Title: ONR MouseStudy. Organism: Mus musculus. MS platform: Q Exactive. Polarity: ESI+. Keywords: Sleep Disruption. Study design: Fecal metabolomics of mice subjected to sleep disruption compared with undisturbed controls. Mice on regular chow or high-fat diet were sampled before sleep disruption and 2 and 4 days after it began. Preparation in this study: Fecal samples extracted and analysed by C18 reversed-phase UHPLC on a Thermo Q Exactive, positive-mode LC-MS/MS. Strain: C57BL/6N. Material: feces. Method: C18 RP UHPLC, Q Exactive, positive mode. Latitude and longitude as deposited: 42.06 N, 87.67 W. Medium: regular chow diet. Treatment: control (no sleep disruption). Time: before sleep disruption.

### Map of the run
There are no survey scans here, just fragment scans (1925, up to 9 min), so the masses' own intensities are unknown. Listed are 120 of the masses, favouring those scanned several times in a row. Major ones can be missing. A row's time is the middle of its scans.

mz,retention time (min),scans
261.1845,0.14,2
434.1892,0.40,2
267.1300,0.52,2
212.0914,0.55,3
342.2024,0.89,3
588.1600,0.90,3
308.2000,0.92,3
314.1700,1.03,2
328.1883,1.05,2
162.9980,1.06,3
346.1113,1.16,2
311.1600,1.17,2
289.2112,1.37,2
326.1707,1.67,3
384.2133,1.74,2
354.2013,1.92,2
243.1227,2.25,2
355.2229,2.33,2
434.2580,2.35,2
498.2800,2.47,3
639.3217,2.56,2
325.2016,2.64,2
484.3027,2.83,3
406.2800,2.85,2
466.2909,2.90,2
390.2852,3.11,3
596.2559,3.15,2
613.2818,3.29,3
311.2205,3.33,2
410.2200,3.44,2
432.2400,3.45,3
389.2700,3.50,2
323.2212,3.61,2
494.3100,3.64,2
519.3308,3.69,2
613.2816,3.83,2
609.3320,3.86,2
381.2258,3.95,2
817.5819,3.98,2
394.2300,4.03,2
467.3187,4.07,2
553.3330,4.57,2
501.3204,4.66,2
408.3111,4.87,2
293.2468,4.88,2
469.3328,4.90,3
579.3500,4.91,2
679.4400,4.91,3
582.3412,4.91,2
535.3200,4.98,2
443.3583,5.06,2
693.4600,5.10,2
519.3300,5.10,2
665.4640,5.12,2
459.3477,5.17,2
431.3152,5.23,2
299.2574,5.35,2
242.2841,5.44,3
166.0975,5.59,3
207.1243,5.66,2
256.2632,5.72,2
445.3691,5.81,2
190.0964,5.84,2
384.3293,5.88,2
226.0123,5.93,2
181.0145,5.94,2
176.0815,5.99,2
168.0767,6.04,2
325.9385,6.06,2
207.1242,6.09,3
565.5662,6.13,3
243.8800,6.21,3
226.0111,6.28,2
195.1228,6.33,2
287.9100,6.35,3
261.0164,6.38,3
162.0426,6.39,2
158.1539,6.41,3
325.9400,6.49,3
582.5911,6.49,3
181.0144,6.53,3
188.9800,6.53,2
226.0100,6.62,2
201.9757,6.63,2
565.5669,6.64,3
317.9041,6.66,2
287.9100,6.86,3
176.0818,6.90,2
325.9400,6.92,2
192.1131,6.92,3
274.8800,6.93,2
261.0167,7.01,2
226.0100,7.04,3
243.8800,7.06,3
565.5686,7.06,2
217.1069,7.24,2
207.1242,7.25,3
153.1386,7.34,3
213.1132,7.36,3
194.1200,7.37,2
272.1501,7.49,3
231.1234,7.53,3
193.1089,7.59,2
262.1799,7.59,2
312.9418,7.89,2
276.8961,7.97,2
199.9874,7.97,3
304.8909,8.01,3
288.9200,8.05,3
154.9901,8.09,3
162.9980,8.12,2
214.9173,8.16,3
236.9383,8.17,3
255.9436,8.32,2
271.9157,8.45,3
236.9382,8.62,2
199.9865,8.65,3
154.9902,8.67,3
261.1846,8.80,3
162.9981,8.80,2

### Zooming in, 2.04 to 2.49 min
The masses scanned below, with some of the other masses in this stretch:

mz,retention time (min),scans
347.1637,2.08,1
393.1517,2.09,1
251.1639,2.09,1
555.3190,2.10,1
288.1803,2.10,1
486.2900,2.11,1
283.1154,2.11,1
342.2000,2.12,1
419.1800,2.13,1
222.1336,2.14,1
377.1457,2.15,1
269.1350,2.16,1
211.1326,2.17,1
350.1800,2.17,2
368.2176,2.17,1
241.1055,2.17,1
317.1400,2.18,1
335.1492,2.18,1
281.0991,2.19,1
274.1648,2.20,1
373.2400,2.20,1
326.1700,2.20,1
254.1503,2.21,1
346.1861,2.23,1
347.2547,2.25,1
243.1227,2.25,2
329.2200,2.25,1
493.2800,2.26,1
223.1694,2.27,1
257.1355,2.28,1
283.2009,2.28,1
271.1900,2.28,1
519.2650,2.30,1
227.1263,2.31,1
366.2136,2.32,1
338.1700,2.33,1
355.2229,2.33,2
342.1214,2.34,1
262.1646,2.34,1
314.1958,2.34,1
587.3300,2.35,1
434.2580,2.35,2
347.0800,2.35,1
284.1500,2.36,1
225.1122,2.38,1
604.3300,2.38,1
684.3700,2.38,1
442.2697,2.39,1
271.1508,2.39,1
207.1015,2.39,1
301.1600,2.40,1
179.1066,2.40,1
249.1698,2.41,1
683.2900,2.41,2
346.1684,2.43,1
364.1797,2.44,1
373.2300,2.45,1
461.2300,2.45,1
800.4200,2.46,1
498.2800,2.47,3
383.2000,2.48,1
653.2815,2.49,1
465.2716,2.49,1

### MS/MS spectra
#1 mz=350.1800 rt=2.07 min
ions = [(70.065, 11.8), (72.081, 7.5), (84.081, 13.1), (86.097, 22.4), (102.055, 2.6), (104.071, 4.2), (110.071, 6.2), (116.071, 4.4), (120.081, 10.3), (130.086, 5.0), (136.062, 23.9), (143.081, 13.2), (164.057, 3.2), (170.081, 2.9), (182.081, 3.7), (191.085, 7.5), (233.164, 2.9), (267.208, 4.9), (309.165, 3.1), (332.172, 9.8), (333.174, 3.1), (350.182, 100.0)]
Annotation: Small ions: 120.081 C8H10N+, 86.097 C5H12N+, 84.081 C5H10N+, 72.081 C4H10N+, 70.065 C4H8N+. Often a marker: 120.081 (phenylalanine immonium), 86.097 (leucine or isoleucine immonium), 84.081 (lysine or pipecolate immonium); isomers are possible. No confident formula. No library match.

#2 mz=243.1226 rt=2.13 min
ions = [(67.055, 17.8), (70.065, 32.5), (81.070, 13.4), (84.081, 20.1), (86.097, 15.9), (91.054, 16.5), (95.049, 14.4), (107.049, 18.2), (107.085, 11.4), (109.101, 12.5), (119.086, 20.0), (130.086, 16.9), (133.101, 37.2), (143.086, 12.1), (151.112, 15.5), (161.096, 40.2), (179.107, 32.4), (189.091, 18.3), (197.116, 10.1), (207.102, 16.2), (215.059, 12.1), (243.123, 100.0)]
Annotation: Losses from the precursor: 2 H2O to 207.102, 3 H2O to 189.091, CH2O2 + H2O to 179.107, C6H10O5 to 81.070. Small ions: 119.086 C9H11+, 91.054 C7H7+, 84.081 C5H10N+, 70.065 C4H8N+, 67.055 C5H7+. Often a marker: 91.054 (benzyl or tropylium), 84.081 (lysine or pipecolate immonium), 70.065 (proline immonium); isomers are possible. No confident formula. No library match.

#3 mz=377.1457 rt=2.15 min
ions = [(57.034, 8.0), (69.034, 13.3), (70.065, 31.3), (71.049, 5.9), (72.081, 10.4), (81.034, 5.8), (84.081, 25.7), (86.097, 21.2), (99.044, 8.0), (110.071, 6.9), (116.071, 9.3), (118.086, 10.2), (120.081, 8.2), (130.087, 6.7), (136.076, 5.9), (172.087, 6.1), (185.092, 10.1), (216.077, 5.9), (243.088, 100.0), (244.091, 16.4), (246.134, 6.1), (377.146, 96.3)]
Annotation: Assigned product ions: 84.081 C5H10N+, 70.065 C4H8N+. [M+H]+ of C17H20N4O6, probably Riboflavin, Cc1cc2nc3c(=O)[nH]c(=O)nc-3n(CC(O)C(O)C(O)CO)c2cc1C. Class: Pteridines and derivatives.
Structure candidates for C17H20N4O6 [M+H]+, most likely first:
  Riboflavin, Cc1cc2nc3c(=O)[nH]c(=O)nc-3n(CC(O)C(O)C(O)CO)c2cc1C (0.86)
  not listed (0.14)

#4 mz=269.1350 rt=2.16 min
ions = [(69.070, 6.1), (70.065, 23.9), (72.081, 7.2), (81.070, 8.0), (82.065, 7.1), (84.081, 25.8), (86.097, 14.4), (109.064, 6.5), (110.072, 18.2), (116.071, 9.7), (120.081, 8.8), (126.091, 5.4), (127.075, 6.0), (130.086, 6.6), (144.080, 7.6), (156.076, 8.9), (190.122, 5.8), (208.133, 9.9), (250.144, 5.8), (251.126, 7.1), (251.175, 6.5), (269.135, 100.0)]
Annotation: Losses from the precursor: H2O to 251.126. Small ions: 144.080 C10H10N+, 116.071 C5H10NO2+, 81.070 C6H9+, 72.081 C4H10N+, 70.065 C4H8N+. Often a marker: 70.065 (proline immonium); isomers are possible. No confident formula. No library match.

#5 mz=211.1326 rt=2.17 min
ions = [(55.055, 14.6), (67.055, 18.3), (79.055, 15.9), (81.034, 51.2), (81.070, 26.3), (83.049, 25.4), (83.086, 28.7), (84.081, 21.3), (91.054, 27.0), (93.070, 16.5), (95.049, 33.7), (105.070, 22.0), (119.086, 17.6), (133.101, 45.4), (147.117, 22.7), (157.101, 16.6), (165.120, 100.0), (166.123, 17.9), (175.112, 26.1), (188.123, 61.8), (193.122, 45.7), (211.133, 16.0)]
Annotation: Losses from the precursor: H2O to 193.122, 2 H2O to 175.112, 3 H2O to 157.101, CH2O2 + H2O to 147.117. Small ions: 147.117 C11H15+, 105.070 C8H9+, 91.054 C7H7+, 83.086 C6H11+, 81.070 C6H9+. Often a marker: 91.054 (benzyl or tropylium); isomers are possible. No confident formula. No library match.

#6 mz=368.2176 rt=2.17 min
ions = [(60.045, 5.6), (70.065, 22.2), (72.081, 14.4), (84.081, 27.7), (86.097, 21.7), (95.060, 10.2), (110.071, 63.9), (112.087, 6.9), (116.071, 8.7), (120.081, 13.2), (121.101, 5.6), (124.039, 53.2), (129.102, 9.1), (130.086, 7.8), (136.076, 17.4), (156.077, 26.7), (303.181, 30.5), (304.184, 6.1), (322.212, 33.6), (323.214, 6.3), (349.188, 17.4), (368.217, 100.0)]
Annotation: Losses from the precursor: CH2O2 to 322.212. Small ions: 120.081 C8H10N+, 86.097 C5H12N+, 84.081 C5H10N+, 72.081 C4H10N+, 70.065 C4H8N+. Often a marker: 120.081 (phenylalanine immonium), 86.097 (leucine or isoleucine immonium), 84.081 (lysine or pipecolate immonium); isomers are possible. Tentative formulas, best first: C18H30N3O5+ 0.77. The first would be C18H29N3O5 as [M+H]+. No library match.

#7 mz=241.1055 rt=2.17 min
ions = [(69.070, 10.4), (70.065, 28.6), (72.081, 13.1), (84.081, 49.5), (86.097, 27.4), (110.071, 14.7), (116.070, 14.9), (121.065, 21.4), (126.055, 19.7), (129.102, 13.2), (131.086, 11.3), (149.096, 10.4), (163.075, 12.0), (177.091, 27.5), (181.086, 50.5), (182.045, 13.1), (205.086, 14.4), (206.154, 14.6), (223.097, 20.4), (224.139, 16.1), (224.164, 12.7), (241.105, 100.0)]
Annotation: Losses from the precursor: 2 H2O to 205.086, C2H4O2 to 181.086, CH2O2 + H2O to 177.091. Small ions: 116.070 C5H10NO2+, 86.097 C5H12N+, 84.081 C5H10N+, 72.081 C4H10N+, 70.065 C4H8N+. Often a marker: 86.097 (leucine or isoleucine immonium), 84.081 (lysine or pipecolate immonium), 70.065 (proline immonium); isomers are possible. No confident formula. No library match.

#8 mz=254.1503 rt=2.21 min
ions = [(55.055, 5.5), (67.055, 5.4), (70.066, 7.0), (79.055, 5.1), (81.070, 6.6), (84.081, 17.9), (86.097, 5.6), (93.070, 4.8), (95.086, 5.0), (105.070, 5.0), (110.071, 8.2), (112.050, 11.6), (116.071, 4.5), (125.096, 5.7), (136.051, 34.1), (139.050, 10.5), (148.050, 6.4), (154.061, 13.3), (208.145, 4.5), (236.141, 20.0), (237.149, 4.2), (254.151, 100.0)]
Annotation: Assigned product ions: 236.141 C12H18N3O2+, 154.061 C6H8N3O2+, 136.051 C6H6N3O+, 84.081 C5H10N+. C12H20N3O3+; most likely C12H19N3O3 as [M+H]+. No structure assigned.

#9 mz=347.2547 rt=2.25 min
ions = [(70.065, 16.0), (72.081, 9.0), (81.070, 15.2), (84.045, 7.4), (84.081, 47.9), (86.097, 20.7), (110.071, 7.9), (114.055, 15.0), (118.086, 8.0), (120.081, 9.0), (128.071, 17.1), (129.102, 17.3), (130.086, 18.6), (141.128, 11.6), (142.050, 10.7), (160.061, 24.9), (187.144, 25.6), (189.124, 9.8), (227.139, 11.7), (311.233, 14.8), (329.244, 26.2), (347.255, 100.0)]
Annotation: Losses from the precursor: H2O to 329.244, 2 H2O to 311.233. Tentative formulas, best first: C17H35N2O5+ 0.90. The first would be C17H34N2O5 as [M+H]+. If C17H35N2O5+: fragment formulas: 329.244 C17H33N2O4+, 187.144 C9H19N2O2+, 84.081 C5H10N+. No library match.

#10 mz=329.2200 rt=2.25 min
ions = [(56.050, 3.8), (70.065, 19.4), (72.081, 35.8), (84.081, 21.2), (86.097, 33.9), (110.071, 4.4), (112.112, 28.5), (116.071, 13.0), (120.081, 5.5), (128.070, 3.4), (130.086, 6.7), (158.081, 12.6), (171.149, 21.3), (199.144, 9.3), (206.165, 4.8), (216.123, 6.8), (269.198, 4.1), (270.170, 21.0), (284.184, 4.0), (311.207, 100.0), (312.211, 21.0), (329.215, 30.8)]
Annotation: Small ions: 112.112 C7H14N+, 86.097 C5H12N+, 84.081 C5H10N+, 72.081 C4H10N+, 70.065 C4H8N+. Often a marker: 86.097 (leucine or isoleucine immonium), 84.081 (lysine or pipecolate immonium), 70.065 (proline immonium); isomers are possible. Tentative formulas, best first: C15H29N4O4+ 0.34. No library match.

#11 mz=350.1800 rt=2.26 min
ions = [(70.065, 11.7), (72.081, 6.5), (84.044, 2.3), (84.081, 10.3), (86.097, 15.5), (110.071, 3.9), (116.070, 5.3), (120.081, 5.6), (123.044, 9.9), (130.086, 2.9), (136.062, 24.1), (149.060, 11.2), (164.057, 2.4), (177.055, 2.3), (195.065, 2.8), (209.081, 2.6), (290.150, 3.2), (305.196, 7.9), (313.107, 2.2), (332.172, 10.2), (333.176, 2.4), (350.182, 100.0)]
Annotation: Losses from the precursor: H2O to 332.172. Small ions: 120.081 C8H10N+, 86.097 C5H12N+, 84.081 C5H10N+, 72.081 C4H10N+, 70.065 C4H8N+. Often a marker: 120.081 (phenylalanine immonium), 86.097 (leucine or isoleucine immonium), 84.081 (lysine or pipecolate immonium); isomers are possible. No confident formula. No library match.

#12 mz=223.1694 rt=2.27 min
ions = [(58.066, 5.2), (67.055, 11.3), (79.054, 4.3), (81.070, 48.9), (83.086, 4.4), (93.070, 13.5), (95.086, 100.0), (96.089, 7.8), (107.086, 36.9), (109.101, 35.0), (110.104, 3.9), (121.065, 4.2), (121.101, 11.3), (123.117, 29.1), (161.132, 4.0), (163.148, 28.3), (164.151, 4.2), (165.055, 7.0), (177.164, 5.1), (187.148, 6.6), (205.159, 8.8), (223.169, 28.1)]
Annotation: Losses from the precursor: C2H4O2 to 163.148. Fragments: 95.086 C7H11+, 81.070 C6H9+. C14H23O2+; most likely C14H22O2 as [M+H]+. No structure assigned.

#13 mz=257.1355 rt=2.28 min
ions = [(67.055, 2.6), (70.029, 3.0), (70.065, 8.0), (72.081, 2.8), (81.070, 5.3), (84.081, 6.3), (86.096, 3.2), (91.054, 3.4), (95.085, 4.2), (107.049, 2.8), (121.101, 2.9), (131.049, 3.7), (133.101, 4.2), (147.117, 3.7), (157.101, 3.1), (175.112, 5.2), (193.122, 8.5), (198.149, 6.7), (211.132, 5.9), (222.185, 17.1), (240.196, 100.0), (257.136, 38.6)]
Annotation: Small ions: 84.081 C5H10N+, 81.070 C6H9+. No confident formula. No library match.

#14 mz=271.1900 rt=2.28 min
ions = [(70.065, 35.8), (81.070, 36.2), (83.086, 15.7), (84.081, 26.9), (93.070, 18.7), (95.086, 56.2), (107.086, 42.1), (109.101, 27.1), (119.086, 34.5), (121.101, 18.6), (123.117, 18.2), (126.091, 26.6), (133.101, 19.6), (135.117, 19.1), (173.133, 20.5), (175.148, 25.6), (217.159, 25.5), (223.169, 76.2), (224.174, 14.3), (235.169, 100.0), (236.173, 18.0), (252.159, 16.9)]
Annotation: Losses from the precursor: 2 H2O to 235.169, 3 H2O to 217.159. Small ions: 109.101 C8H13+, 107.086 C8H11+, 95.086 C7H11+, 81.070 C6H9+, 70.065 C4H8N+. Often a marker: 70.065 (proline immonium); isomers are possible. No confident formula. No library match.

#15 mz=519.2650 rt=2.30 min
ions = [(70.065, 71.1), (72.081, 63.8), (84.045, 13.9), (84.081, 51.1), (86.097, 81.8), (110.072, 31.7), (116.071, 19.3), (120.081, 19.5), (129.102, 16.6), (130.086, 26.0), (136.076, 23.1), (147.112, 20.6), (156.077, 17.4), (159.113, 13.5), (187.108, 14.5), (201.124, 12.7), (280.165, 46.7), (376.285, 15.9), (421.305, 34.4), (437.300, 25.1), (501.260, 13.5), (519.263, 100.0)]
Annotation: Small ions: 147.112 C6H15N2O2+, 86.097 C5H12N+, 84.081 C5H10N+, 72.081 C4H10N+, 70.065 C4H8N+. Often a marker: 86.097 (leucine or isoleucine immonium), 84.081 (lysine or pipecolate immonium), 70.065 (proline immonium); isomers are possible. No confident formula. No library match.

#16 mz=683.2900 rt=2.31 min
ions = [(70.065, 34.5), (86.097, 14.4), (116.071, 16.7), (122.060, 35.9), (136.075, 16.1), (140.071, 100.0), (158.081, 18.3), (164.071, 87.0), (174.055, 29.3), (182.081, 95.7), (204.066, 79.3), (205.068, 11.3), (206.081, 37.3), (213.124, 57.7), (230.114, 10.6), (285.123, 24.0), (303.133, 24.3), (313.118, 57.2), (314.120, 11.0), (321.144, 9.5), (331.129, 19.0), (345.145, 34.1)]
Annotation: Small ions: 116.071 C5H10NO2+, 86.097 C5H12N+, 70.065 C4H8N+. Often a marker: 70.065 (proline immonium); isomers are possible. No confident formula. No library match.

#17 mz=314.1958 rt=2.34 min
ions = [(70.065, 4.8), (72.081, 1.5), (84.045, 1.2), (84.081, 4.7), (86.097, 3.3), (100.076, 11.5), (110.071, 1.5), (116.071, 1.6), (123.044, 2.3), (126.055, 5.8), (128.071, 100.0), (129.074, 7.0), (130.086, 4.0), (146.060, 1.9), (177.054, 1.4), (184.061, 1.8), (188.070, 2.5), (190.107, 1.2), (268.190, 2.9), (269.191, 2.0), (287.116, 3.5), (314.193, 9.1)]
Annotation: Fragment formulas: 128.071 C6H10NO2+, 126.055 C6H8NO2+, 100.076 C5H10NO+, 70.065 C4H8N+. Composition C16H28NO5+; not identified further.

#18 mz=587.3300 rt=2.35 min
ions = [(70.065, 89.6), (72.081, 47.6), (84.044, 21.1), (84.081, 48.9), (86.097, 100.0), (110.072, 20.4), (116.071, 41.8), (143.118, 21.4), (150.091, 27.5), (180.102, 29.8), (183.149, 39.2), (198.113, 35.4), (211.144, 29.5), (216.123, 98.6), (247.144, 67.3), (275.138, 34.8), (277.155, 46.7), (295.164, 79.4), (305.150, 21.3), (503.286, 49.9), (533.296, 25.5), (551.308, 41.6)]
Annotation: Losses from the precursor: 2 H2O to 551.308, 3 H2O to 533.296. Tentative composition C27H47N4O10+. Another ion of the same compound would help confirm this.

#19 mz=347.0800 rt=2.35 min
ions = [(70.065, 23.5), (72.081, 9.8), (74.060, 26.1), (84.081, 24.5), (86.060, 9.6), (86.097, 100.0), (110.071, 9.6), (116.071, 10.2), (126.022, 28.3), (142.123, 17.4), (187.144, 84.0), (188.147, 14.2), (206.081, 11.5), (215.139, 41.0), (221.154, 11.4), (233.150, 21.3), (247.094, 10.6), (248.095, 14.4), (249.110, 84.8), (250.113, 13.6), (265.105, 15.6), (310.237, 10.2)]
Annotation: Small ions: 116.071 C5H10NO2+, 86.097 C5H12N+, 84.081 C5H10N+, 74.060 C3H8NO+, 70.065 C4H8N+. Often a marker: 86.097 (leucine or isoleucine immonium), 84.081 (lysine or pipecolate immonium), 70.065 (proline immonium); isomers are possible. No confident formula. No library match.

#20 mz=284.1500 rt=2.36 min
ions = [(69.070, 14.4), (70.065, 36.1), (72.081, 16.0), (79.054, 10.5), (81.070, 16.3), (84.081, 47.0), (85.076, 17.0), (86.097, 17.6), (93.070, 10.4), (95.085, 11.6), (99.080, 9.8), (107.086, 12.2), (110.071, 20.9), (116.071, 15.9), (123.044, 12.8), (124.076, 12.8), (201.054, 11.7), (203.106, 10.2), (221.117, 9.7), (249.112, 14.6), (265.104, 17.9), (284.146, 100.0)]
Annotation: Losses from the precursor: H2O + NH3 to 249.112, C8H13NO5 to 81.070. Small ions: 86.097 C5H12N+, 85.076 C4H9N2+, 84.081 C5H10N+, 81.070 C6H9+, 70.065 C4H8N+. Often a marker: 86.097 (leucine or isoleucine immonium), 84.081 (lysine or pipecolate immonium), 70.065 (proline immonium); isomers are possible. Tentative formulas, best first: C15H18N5O+ 0.20. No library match.

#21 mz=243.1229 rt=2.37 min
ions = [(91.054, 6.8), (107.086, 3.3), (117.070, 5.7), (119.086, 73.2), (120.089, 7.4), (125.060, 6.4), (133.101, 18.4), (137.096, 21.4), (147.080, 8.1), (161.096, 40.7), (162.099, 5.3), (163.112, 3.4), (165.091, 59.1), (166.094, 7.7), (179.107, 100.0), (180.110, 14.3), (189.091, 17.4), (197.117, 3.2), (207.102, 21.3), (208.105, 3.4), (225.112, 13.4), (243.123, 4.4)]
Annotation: Losses from the precursor: H2O to 225.112, 2 H2O to 207.102, 3 H2O to 189.091, CH2O2 + H2O to 179.107. Assigned ions: 179.107 C11H15O2+, 165.091 C10H13O2+, 119.086 C9H11+. C12H19O5+; most likely C12H18O5 as [M+H]+. No structure assigned.

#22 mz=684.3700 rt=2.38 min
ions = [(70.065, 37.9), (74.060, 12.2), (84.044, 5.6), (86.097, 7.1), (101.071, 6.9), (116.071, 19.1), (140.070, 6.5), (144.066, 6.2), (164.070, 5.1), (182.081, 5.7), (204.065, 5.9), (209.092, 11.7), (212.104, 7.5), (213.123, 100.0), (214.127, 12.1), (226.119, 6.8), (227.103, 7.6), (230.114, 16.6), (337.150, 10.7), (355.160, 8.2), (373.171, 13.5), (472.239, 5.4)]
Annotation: Small ions: 116.071 C5H10NO2+, 101.071 C4H9N2O+, 86.097 C5H12N+, 74.060 C3H8NO+, 70.065 C4H8N+. Often a marker: 70.065 (proline immonium); isomers are possible. No confident formula. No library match.

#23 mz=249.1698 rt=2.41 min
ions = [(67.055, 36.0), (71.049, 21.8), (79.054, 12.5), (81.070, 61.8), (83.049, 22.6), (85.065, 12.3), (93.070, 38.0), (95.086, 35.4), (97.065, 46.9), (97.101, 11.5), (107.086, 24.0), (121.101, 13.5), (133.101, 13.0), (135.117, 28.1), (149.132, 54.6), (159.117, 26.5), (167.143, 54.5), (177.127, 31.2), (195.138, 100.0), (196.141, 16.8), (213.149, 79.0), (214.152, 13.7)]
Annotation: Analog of Dodecanedioic acid (O=C(O)CCCCCCCCCCC(=O)O); mass difference +18.0106, +H2O. That gives C12H25O5+. The link is tentative.

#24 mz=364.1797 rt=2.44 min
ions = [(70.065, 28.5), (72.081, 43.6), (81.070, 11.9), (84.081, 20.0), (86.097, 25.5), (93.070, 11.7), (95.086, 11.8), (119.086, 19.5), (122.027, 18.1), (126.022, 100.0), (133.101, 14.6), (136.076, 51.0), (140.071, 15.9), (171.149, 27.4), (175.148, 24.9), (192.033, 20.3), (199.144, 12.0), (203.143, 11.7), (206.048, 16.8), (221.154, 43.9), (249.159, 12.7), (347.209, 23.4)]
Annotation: Tentative composition C16H30NO6S+. Another ion of the same compound would help confirm this.

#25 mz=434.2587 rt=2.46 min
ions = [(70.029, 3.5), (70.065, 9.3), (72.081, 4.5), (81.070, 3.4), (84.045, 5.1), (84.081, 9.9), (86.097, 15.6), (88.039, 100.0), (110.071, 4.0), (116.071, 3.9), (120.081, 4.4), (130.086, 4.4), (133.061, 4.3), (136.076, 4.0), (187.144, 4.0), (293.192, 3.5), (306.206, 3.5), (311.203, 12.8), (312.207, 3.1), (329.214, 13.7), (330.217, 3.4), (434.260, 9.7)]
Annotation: Small ions: 88.039 C3H6NO2+, 86.097 C5H12N+, 84.081 C5H10N+, 84.045 C4H6NO+, 70.065 C4H8N+. Often a marker: 86.097 (leucine or isoleucine immonium); isomers are possible. No confident formula. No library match.

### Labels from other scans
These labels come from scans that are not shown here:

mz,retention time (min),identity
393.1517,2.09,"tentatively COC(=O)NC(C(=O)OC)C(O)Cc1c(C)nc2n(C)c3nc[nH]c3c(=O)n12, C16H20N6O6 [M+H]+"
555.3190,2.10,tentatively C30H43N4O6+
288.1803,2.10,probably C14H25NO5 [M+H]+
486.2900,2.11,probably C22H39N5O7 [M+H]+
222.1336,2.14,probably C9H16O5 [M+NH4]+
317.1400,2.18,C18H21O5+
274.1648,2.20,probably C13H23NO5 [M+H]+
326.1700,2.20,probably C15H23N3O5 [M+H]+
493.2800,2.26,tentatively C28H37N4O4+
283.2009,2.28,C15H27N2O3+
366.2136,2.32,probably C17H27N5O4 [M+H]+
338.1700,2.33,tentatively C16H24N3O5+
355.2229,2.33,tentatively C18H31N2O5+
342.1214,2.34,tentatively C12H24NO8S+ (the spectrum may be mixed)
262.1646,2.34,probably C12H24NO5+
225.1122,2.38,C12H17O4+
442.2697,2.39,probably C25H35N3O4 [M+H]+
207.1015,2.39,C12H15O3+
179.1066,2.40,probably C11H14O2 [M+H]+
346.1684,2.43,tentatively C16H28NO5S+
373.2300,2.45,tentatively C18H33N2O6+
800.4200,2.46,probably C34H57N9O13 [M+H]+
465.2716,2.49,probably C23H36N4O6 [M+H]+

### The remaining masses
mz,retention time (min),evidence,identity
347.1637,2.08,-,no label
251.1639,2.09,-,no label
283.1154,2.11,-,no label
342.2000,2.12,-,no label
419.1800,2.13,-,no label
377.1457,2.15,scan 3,"likely Riboflavin, C17H20N4O6 [M+H]+"
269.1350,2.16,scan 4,no label
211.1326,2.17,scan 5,no label
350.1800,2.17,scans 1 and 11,no label
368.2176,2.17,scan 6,no label
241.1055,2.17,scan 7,no label
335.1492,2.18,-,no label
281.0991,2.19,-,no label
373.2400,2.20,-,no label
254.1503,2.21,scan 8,probably C12H19N3O3 [M+H]+
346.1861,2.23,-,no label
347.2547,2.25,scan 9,no label
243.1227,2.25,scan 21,probably C12H18O5 [M+H]+
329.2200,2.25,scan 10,no label
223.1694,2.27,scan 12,probably C14H22O2 [M+H]+
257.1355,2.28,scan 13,no label
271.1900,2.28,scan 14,no label
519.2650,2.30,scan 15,no label
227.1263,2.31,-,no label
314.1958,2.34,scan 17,C16H28NO5+
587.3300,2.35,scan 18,tentatively C27H47N4O10+
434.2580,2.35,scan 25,no label
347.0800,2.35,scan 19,no label
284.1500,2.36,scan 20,no label
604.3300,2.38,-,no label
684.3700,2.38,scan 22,no label
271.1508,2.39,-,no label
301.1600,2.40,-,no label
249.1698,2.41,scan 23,C12H25O5+
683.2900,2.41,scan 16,no label
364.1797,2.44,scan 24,tentatively C16H30NO6S+
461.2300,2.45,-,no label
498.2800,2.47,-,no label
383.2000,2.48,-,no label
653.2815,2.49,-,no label